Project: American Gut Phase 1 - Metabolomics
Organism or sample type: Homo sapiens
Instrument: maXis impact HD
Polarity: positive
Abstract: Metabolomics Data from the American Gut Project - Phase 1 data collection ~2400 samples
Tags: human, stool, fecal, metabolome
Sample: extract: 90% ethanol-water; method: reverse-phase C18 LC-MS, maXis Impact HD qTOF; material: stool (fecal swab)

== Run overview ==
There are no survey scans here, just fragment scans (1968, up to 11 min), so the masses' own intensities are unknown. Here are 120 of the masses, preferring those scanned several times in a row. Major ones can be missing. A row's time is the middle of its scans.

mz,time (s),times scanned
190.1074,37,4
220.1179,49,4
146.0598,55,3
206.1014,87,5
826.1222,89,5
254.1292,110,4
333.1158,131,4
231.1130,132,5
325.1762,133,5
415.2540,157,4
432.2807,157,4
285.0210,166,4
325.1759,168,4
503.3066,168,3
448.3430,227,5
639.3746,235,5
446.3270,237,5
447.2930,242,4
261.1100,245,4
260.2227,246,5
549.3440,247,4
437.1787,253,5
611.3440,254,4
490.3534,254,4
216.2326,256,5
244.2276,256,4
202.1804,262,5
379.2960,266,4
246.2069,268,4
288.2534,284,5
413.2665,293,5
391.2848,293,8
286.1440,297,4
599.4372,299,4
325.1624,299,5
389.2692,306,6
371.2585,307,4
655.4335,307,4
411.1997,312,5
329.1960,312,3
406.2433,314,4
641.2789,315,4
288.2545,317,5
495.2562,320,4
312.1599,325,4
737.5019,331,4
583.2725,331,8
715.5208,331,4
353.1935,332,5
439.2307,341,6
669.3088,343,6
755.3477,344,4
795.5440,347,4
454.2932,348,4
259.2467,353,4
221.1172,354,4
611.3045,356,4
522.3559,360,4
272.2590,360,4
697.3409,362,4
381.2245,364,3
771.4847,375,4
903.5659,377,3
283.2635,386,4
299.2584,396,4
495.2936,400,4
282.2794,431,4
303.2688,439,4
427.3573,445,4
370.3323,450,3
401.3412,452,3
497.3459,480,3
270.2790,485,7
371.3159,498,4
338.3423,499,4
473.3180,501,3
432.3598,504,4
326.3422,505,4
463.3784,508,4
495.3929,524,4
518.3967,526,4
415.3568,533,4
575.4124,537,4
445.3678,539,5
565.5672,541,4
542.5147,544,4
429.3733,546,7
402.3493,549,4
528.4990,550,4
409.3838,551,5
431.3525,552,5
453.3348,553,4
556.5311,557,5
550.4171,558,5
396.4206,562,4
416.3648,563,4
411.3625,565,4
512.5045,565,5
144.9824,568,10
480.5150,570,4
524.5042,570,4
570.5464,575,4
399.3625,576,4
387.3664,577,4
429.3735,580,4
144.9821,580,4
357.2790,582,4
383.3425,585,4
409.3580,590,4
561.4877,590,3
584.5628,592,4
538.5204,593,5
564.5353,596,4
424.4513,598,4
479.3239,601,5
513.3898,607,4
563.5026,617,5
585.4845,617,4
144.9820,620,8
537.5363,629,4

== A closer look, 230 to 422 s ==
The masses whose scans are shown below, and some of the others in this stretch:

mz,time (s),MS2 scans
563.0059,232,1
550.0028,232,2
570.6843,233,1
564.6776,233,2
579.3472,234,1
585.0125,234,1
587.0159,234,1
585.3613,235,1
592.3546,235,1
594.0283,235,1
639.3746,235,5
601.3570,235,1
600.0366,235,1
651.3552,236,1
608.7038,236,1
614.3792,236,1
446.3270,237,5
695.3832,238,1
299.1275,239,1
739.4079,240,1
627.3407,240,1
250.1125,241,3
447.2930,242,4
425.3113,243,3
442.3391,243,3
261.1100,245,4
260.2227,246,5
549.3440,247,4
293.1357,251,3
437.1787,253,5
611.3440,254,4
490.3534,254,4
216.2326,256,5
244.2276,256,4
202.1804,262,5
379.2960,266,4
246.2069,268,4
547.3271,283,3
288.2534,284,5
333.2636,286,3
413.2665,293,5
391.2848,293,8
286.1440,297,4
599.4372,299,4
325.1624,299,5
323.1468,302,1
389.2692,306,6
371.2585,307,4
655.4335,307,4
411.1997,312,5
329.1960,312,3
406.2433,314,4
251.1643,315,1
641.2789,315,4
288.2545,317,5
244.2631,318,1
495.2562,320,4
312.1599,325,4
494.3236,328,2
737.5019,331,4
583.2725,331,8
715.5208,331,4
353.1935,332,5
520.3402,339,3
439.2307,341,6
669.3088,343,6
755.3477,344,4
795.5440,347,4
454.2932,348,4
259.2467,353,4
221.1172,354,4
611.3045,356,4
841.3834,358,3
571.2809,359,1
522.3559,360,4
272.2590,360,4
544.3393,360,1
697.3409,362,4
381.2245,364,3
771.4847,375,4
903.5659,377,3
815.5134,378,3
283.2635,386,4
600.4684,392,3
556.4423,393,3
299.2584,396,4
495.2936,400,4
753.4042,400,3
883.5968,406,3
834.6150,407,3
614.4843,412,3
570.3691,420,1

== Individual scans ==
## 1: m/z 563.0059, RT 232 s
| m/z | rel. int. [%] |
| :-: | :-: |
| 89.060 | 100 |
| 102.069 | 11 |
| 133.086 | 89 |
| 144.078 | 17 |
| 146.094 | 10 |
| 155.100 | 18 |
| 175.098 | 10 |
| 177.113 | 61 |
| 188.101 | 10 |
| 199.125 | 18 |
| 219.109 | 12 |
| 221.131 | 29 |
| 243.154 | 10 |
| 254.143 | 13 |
By mass alone: 133.086 C6H13O3+, 89.060 C4H9O2+. Often a marker: 133.086 (polyethylene glycol unit), 89.060 (polyethylene glycol unit); isomers are possible.

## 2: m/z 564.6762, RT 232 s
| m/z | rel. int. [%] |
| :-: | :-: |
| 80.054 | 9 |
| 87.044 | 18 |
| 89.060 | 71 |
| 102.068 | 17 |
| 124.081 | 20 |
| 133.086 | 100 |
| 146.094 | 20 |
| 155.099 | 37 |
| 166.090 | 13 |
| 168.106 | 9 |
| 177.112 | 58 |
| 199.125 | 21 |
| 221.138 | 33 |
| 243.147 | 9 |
By mass alone: 133.086 C6H13O3+, 87.044 C4H7O2+. Often a marker: 133.086 (polyethylene glycol unit); isomers are possible.

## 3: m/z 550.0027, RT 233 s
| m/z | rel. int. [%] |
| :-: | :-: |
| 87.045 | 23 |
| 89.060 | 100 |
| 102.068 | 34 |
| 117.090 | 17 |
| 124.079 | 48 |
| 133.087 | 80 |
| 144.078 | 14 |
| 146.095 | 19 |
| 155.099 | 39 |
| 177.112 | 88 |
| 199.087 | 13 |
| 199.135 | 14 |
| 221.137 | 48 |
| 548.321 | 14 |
By mass alone: 89.060 C4H9O2+. Often a marker: 89.060 (polyethylene glycol unit); isomers are possible.

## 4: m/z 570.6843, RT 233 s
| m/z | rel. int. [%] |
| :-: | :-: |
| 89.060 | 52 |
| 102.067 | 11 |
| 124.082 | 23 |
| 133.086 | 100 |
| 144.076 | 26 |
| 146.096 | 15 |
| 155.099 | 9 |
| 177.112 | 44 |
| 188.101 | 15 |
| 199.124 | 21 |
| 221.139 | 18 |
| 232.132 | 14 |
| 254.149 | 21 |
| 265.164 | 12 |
By mass alone: 146.096 C10H12N+, 133.086 C6H13O3+, 89.060 C4H9O2+. Often a marker: 133.086 (polyethylene glycol unit), 89.060 (polyethylene glycol unit); isomers are possible.

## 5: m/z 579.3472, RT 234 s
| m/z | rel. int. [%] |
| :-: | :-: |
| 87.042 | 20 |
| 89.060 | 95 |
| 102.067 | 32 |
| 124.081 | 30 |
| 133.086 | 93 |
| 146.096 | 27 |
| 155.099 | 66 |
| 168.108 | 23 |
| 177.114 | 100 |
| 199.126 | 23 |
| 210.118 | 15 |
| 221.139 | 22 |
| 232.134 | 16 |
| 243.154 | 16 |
By mass alone: 133.086 C6H13O3+, 89.060 C4H9O2+. Often a marker: 133.086 (polyethylene glycol unit), 89.060 (polyethylene glycol unit); isomers are possible.

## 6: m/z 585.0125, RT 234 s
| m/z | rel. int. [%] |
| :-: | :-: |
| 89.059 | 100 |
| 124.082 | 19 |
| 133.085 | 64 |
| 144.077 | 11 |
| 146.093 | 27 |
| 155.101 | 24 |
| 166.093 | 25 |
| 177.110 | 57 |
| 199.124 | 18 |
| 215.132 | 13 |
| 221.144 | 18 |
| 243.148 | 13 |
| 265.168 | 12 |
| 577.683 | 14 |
By mass alone: 146.093 C5H12N3O2+, 144.077 C5H10N3O2+.

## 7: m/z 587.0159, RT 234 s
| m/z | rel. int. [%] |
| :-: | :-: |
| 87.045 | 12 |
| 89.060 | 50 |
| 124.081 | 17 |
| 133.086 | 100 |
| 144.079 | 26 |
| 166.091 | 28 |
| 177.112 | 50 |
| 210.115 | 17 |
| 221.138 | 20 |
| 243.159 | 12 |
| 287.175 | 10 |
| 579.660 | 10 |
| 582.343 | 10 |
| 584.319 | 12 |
By mass alone: 133.086 C6H13O3+, 89.060 C4H9O2+. Often a marker: 133.086 (polyethylene glycol unit), 89.060 (polyethylene glycol unit); isomers are possible.

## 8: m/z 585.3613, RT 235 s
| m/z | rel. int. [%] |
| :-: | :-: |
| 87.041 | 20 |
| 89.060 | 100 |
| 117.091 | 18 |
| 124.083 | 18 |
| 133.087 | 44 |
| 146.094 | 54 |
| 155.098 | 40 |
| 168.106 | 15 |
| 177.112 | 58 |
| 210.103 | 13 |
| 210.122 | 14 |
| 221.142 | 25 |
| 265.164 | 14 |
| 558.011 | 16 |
Tentative composition C27H49N6O8+. This ion alone may not settle the call. Confidence 0.55.

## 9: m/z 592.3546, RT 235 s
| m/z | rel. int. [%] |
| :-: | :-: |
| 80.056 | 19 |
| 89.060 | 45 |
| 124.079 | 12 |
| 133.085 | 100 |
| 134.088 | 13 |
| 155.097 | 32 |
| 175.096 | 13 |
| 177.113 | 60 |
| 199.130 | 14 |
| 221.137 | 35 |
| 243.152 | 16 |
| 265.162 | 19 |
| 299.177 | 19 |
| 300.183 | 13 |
Tentative composition C25H54NO14+. This spectrum alone may not be enough to confirm it. Confidence 0.73.
Structure candidates for C25H50O14 [M+NH4]+, most likely first:
  O=C(O)CCOCCOCCOCCOCCOCCOCCOCCOCCOCCOCCOCCO (8%)
  O=COCCOCCOCCOCCOCCOCCOCCOCCOCCOCCOCCOCCO (in silico) (7%)
  COC(=O)COCCOCCOCCOCCOCCOCCOCCOCCOCCOCCOCCO (6%)
  none of these (79%)

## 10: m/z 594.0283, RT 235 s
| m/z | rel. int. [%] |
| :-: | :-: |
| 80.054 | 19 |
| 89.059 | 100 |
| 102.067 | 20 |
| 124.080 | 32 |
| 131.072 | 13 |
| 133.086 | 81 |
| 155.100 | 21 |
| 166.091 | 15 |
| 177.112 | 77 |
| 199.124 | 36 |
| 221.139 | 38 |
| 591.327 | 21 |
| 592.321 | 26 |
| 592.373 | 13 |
By mass alone: 133.086 C6H13O3+, 89.059 C4H9O2+. Often a marker: 133.086 (polyethylene glycol unit), 89.059 (polyethylene glycol unit); isomers are possible.

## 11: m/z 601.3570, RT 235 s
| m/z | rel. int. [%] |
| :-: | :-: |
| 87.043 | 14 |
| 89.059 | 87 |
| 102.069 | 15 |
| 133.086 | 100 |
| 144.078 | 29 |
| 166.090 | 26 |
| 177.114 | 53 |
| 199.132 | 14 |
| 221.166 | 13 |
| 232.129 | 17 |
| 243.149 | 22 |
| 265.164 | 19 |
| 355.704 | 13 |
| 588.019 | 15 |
By mass alone: 133.086 C6H13O3+, 89.059 C4H9O2+. Often a marker: 133.086 (polyethylene glycol unit), 89.059 (polyethylene glycol unit); isomers are possible.

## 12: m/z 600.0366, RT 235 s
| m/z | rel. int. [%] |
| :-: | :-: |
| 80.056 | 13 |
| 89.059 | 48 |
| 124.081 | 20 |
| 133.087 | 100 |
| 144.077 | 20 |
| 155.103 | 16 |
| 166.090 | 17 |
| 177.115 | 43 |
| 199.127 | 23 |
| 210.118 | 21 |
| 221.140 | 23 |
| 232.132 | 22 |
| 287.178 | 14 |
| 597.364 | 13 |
By mass alone: 144.077 C5H10N3O2+.

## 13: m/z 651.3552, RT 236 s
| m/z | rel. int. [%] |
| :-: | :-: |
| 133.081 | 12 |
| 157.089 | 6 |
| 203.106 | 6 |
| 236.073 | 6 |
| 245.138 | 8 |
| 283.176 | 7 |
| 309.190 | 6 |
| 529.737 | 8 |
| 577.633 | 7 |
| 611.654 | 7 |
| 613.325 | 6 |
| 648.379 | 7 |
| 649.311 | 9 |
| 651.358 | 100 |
Tentative composition C29H56NaO14+. This ion alone may not settle the call.

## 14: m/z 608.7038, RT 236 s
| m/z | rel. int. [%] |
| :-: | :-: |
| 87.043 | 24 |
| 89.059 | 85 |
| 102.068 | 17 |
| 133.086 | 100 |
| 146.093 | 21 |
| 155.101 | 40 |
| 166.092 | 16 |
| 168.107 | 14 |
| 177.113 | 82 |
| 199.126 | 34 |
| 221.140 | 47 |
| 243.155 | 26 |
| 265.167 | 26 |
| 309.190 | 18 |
By mass alone: 133.086 C6H13O3+. Often a marker: 133.086 (polyethylene glycol unit); isomers are possible.

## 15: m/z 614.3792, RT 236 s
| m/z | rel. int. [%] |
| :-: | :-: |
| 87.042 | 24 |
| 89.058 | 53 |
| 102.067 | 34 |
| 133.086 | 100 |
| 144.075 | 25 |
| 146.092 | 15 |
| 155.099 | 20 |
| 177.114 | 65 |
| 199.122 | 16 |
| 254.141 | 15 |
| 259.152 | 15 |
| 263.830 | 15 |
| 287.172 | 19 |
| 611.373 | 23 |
By mass alone: 146.092 C5H12N3O2+, 133.086 C6H13O3+. Often a marker: 133.086 (polyethylene glycol unit); isomers are possible.

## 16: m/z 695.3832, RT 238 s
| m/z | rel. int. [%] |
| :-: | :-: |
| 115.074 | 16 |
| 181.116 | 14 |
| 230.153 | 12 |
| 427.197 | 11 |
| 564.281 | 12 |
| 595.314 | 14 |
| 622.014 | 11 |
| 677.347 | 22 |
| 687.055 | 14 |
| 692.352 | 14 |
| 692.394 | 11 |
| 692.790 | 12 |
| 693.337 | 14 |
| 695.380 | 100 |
The ion is C31H60NaO15+. This ion alone may not settle the call.

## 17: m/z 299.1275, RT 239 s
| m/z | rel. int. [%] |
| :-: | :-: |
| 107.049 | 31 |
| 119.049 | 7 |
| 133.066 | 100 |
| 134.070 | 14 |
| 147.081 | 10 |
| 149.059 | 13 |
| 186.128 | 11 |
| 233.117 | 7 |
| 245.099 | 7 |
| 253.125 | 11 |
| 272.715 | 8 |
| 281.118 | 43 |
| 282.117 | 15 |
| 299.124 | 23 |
Precursor loses H2O to 281.118. [M+H]+ of C18H18O4; a weak lead is Enterolactone, O=C1OCC(Cc2cccc(O)c2)C1Cc1cccc(O)c1 or something close to it. Confidence 0.56.
Structure candidates for C18H18O4 [M+H]+, most likely first:
  Enterolactone, O=C1OCC(Cc2cccc(O)c2)C1Cc1cccc(O)c1 (26%)
  3,4-bis[(4-hydroxyphenyl)methyl]oxolan-2-one, O=C1OCC(Cc2ccc(O)cc2)C1Cc1ccc(O)cc1 (5%)
  none of these (69%)

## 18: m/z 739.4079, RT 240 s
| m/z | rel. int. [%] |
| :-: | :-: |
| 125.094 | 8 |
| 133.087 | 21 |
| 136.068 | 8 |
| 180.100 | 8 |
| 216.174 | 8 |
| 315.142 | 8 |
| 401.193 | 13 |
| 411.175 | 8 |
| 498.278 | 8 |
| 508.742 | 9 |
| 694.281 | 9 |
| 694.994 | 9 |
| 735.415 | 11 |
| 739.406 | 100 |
The ion is C33H64NaO16+. This ion alone may not settle the call.

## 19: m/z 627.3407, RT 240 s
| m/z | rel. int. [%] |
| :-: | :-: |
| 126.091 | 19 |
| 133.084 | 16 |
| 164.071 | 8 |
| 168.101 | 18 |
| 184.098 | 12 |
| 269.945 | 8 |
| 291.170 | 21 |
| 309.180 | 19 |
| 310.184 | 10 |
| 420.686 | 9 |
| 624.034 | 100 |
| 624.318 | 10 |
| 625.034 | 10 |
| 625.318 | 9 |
Tentative composition C33H47N4O8+. A better scan would help confirm this.

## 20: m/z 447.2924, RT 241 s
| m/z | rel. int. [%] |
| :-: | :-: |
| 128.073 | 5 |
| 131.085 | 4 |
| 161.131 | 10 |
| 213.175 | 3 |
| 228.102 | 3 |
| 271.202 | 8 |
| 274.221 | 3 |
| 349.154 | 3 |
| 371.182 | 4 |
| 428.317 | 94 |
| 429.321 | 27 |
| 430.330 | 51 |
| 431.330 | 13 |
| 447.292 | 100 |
Tentative composition C21H44NaO8+. This ion alone may not settle the call. Some main peaks are unassigned, so the spectrum may be mixed.

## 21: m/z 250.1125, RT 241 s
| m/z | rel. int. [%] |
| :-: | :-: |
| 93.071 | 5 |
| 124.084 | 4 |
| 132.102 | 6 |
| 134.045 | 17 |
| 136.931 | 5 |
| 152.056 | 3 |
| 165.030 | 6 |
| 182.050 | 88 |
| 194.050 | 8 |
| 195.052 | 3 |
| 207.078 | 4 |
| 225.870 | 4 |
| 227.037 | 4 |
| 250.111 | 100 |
Precursor loses C5H8 to 182.050. Tentative composition C11H16N5S+. Possibly formed in the source. Confidence 0.73.

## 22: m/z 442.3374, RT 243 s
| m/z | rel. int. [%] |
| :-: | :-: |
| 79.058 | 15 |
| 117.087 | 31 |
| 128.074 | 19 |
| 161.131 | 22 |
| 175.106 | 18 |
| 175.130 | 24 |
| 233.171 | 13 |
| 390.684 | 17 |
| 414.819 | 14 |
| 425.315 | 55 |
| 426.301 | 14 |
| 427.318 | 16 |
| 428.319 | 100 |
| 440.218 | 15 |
Tentative composition C21H48NO8+. A better scan would help confirm this. Some main peaks are unassigned, so the spectrum may be mixed.

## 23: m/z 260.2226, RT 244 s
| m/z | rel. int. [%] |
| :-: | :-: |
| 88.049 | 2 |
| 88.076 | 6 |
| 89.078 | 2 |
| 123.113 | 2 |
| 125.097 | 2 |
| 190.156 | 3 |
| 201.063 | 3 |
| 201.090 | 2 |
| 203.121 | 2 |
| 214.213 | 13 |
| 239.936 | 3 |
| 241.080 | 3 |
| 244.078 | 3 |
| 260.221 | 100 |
The ion is C14H30NO3+. A better scan would help confirm this.

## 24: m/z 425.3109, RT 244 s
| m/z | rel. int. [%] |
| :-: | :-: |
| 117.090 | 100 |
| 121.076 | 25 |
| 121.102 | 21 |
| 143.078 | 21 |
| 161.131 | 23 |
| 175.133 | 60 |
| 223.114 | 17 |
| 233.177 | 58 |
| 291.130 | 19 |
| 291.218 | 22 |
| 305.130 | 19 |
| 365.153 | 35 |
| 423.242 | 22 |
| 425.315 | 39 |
Likely PPG (7), CC(O)COC(C)COC(C)COC(C)COC(C)COC(C)COC(C)CO (C21H44O8, [M+H]+).

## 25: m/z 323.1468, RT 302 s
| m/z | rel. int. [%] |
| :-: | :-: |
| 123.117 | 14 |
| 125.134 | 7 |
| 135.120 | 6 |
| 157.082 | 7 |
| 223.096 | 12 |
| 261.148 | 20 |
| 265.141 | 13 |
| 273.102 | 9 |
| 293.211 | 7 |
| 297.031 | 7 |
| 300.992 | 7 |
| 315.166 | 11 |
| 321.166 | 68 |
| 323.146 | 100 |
By mass alone: 123.117 C9H15+.

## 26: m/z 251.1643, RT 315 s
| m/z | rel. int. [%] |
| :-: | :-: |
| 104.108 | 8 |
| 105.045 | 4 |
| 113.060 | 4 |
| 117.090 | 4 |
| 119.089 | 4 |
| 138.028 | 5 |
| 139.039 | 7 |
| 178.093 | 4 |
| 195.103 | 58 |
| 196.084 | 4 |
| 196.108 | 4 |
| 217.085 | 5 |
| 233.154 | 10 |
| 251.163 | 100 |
Precursor loses H2O to 233.154, C4H8 to 195.103. Tentative composition C15H23O3+. A better scan would help confirm this.

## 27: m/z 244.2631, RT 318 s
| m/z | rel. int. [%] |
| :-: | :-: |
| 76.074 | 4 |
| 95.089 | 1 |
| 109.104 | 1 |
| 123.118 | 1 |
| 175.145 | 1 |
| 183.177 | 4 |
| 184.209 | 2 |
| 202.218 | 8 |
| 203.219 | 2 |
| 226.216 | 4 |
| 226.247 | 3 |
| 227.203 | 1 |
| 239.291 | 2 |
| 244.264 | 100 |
Tentative composition C15H34NO+. A better scan would help confirm this.

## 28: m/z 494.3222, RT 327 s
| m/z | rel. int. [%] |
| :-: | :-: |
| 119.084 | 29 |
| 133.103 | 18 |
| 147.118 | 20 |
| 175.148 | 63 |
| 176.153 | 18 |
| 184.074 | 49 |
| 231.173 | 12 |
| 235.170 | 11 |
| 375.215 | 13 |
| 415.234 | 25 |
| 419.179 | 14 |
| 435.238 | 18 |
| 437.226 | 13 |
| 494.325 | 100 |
Unassigned.

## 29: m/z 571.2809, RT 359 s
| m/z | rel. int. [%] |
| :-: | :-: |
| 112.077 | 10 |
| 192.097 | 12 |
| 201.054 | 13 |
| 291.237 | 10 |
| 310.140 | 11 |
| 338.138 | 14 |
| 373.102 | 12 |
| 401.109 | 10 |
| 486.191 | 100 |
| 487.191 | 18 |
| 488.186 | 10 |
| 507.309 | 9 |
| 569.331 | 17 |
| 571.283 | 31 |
Tentative composition C34H39N2O6+. Confidence 0.58.
Structure candidates for C34H38N2O6 [M+H]+, most likely first:
  O=C(C1C=CC(c2ccc3c(c2)OCO3)C(C=Cc2ccc3c(c2)OCO3)C1C(=O)N1CCCCC1)N1CCCCC1 (32%)
  O=C(C1C=CC(c2ccc3c(c2)OCO3)C(C(=O)N2CCCCC2)C1C=Cc1ccc2c(c1)OCO2)N1CCCCC1 (4%)
  none of these (64%)

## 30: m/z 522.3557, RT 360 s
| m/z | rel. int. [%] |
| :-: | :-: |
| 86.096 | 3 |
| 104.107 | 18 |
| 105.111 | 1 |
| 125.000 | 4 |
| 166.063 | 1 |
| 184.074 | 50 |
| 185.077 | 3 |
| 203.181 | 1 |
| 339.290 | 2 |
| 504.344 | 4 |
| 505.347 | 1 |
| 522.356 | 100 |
Level 3: LPC 18:1 | C26H52NO7P | [M+H]+.

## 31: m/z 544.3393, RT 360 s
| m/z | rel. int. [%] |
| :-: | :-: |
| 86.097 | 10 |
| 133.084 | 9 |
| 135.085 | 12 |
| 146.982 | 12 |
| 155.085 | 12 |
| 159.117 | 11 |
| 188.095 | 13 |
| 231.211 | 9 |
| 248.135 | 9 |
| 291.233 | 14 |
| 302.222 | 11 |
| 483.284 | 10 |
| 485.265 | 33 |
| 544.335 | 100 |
Elutes with scan 30, and together they fit one molecule, C26H52NO7P, as [M+H]+ there and [M+Na]+ here. That would make the ion C26H52NNaO7P+.

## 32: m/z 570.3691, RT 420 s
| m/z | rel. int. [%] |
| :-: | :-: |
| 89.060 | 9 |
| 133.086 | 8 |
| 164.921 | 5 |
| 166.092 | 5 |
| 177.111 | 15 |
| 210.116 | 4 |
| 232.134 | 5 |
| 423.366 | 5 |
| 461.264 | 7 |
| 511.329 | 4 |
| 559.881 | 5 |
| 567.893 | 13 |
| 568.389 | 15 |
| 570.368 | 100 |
By mass alone: 133.086 C6H13O3+, 89.060 C4H9O2+. Often a marker: 133.086 (polyethylene glycol unit), 89.060 (polyethylene glycol unit); isomers are possible.

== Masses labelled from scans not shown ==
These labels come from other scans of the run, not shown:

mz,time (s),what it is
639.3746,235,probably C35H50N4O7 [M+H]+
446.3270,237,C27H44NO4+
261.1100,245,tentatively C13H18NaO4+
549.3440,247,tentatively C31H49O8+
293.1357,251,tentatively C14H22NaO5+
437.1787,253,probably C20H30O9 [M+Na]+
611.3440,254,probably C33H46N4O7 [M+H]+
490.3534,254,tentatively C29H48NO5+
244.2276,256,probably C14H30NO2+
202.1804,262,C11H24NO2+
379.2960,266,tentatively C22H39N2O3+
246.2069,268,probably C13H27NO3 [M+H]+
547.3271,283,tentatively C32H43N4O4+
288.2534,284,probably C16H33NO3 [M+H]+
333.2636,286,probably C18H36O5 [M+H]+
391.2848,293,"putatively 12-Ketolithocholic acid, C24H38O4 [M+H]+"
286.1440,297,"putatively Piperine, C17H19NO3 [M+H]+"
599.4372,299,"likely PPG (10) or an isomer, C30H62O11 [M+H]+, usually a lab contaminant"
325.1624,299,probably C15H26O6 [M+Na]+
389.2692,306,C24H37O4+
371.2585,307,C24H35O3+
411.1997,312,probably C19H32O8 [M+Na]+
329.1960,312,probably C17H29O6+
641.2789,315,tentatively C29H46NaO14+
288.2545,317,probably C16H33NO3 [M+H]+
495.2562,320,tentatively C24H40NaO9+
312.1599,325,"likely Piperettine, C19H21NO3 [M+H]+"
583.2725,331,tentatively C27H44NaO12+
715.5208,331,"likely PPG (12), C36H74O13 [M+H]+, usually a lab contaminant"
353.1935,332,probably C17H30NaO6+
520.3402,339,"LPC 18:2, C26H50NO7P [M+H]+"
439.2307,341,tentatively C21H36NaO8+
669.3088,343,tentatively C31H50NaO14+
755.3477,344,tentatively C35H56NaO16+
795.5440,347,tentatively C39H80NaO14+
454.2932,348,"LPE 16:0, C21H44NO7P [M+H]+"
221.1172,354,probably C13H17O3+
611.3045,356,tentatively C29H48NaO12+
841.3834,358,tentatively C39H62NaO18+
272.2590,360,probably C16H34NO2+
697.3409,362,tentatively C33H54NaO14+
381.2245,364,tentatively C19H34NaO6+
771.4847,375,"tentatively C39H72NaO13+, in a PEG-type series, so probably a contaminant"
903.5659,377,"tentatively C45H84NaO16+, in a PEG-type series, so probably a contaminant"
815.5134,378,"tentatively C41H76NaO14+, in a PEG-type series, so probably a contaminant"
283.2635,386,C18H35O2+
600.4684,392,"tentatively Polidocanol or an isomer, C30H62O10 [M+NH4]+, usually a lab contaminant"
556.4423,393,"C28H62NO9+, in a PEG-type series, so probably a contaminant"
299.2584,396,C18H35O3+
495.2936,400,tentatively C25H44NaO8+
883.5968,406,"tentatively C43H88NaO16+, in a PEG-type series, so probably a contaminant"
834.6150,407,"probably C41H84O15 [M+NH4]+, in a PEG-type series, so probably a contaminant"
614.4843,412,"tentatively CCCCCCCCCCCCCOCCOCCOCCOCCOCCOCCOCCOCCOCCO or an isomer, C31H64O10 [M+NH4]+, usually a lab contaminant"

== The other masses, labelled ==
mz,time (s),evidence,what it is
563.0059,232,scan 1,not assigned
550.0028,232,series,"likely a PEG-type polymer or detergent, in a series with steps of C2H4O"
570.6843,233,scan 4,not assigned
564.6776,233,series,"likely a PEG-type polymer or detergent, in a series with steps of C2H4O"
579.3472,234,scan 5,not assigned
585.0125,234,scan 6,not assigned
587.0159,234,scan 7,not assigned
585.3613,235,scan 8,tentatively C27H49N6O8+
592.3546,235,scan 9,tentatively C25H54NO14+
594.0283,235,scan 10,not assigned
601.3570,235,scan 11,not assigned
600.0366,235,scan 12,not assigned
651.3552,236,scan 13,tentatively C29H56NaO14+
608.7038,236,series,"likely a PEG-type polymer or detergent, in a series with steps of C2H4O"
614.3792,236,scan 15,not assigned
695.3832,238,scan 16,probably C31H60NaO15+
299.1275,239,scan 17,"tentatively Enterolactone or an isomer, C18H18O4 [M+H]+"
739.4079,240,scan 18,probably C33H64NaO16+
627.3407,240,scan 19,tentatively C33H47N4O8+
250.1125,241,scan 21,tentatively C11H16N5S+
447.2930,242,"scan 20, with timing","probably [M+Na]+ of the molecule that gives 425.3113 (likely PPG (7)), usually a lab contaminant"
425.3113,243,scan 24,"likely PPG (7), C21H44O8 [M+H]+, usually a lab contaminant"
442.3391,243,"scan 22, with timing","probably [M+NH4]+ of the molecule that gives 425.3113 (likely PPG (7)), usually a lab contaminant"
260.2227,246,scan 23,probably C14H30NO3+
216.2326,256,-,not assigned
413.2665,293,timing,probably [M+Na]+ of the molecule that gives 391.2848 (putatively 12-Ketolithocholic acid)
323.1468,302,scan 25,not assigned
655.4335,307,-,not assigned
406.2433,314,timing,probably [M+NH4]+ of the molecule that gives 411.1997 (C19H32O8)
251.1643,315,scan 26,tentatively C15H23O3+
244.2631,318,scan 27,tentatively C15H34NO+
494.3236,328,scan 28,not assigned
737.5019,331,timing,"probably [M+Na]+ of the molecule that gives 715.5208 (likely PPG (12)), usually a lab contaminant"
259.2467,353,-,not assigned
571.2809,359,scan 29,tentatively C34H39N2O6+
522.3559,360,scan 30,"LPC 18:1, C26H52NO7P [M+H]+"
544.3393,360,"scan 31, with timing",probably [M+Na]+ of the molecule that gives 522.3559 (LPC 18:1)
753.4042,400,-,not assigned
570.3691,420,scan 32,not assigned

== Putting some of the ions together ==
- At 243 s, 3 masses probably come from one molecule, likely PPG (7) (C21H44O8), usually a lab contaminant: 425.3113 [M+H]+, 447.2930 [M+Na]+ and 442.3391 [M+NH4]+.
- At 293 s, 2 masses probably come from one molecule, putatively 12-Ketolithocholic acid (C24H38O4): 391.2848 [M+H]+ and 413.2665 [M+Na]+.
- At 312 s, 2 masses probably come from one molecule, C19H32O8: 411.1997 [M+Na]+ and 406.2433 [M+NH4]+.
- At 331 s, 2 masses probably come from one molecule, likely PPG (12) (C36H74O13), usually a lab contaminant: 715.5208 [M+H]+ and 737.5019 [M+Na]+.
- At 360 s, 2 masses probably come from one molecule, LPC 18:1 (C26H52NO7P): 522.3559 [M+H]+ and 544.3393 [M+Na]+.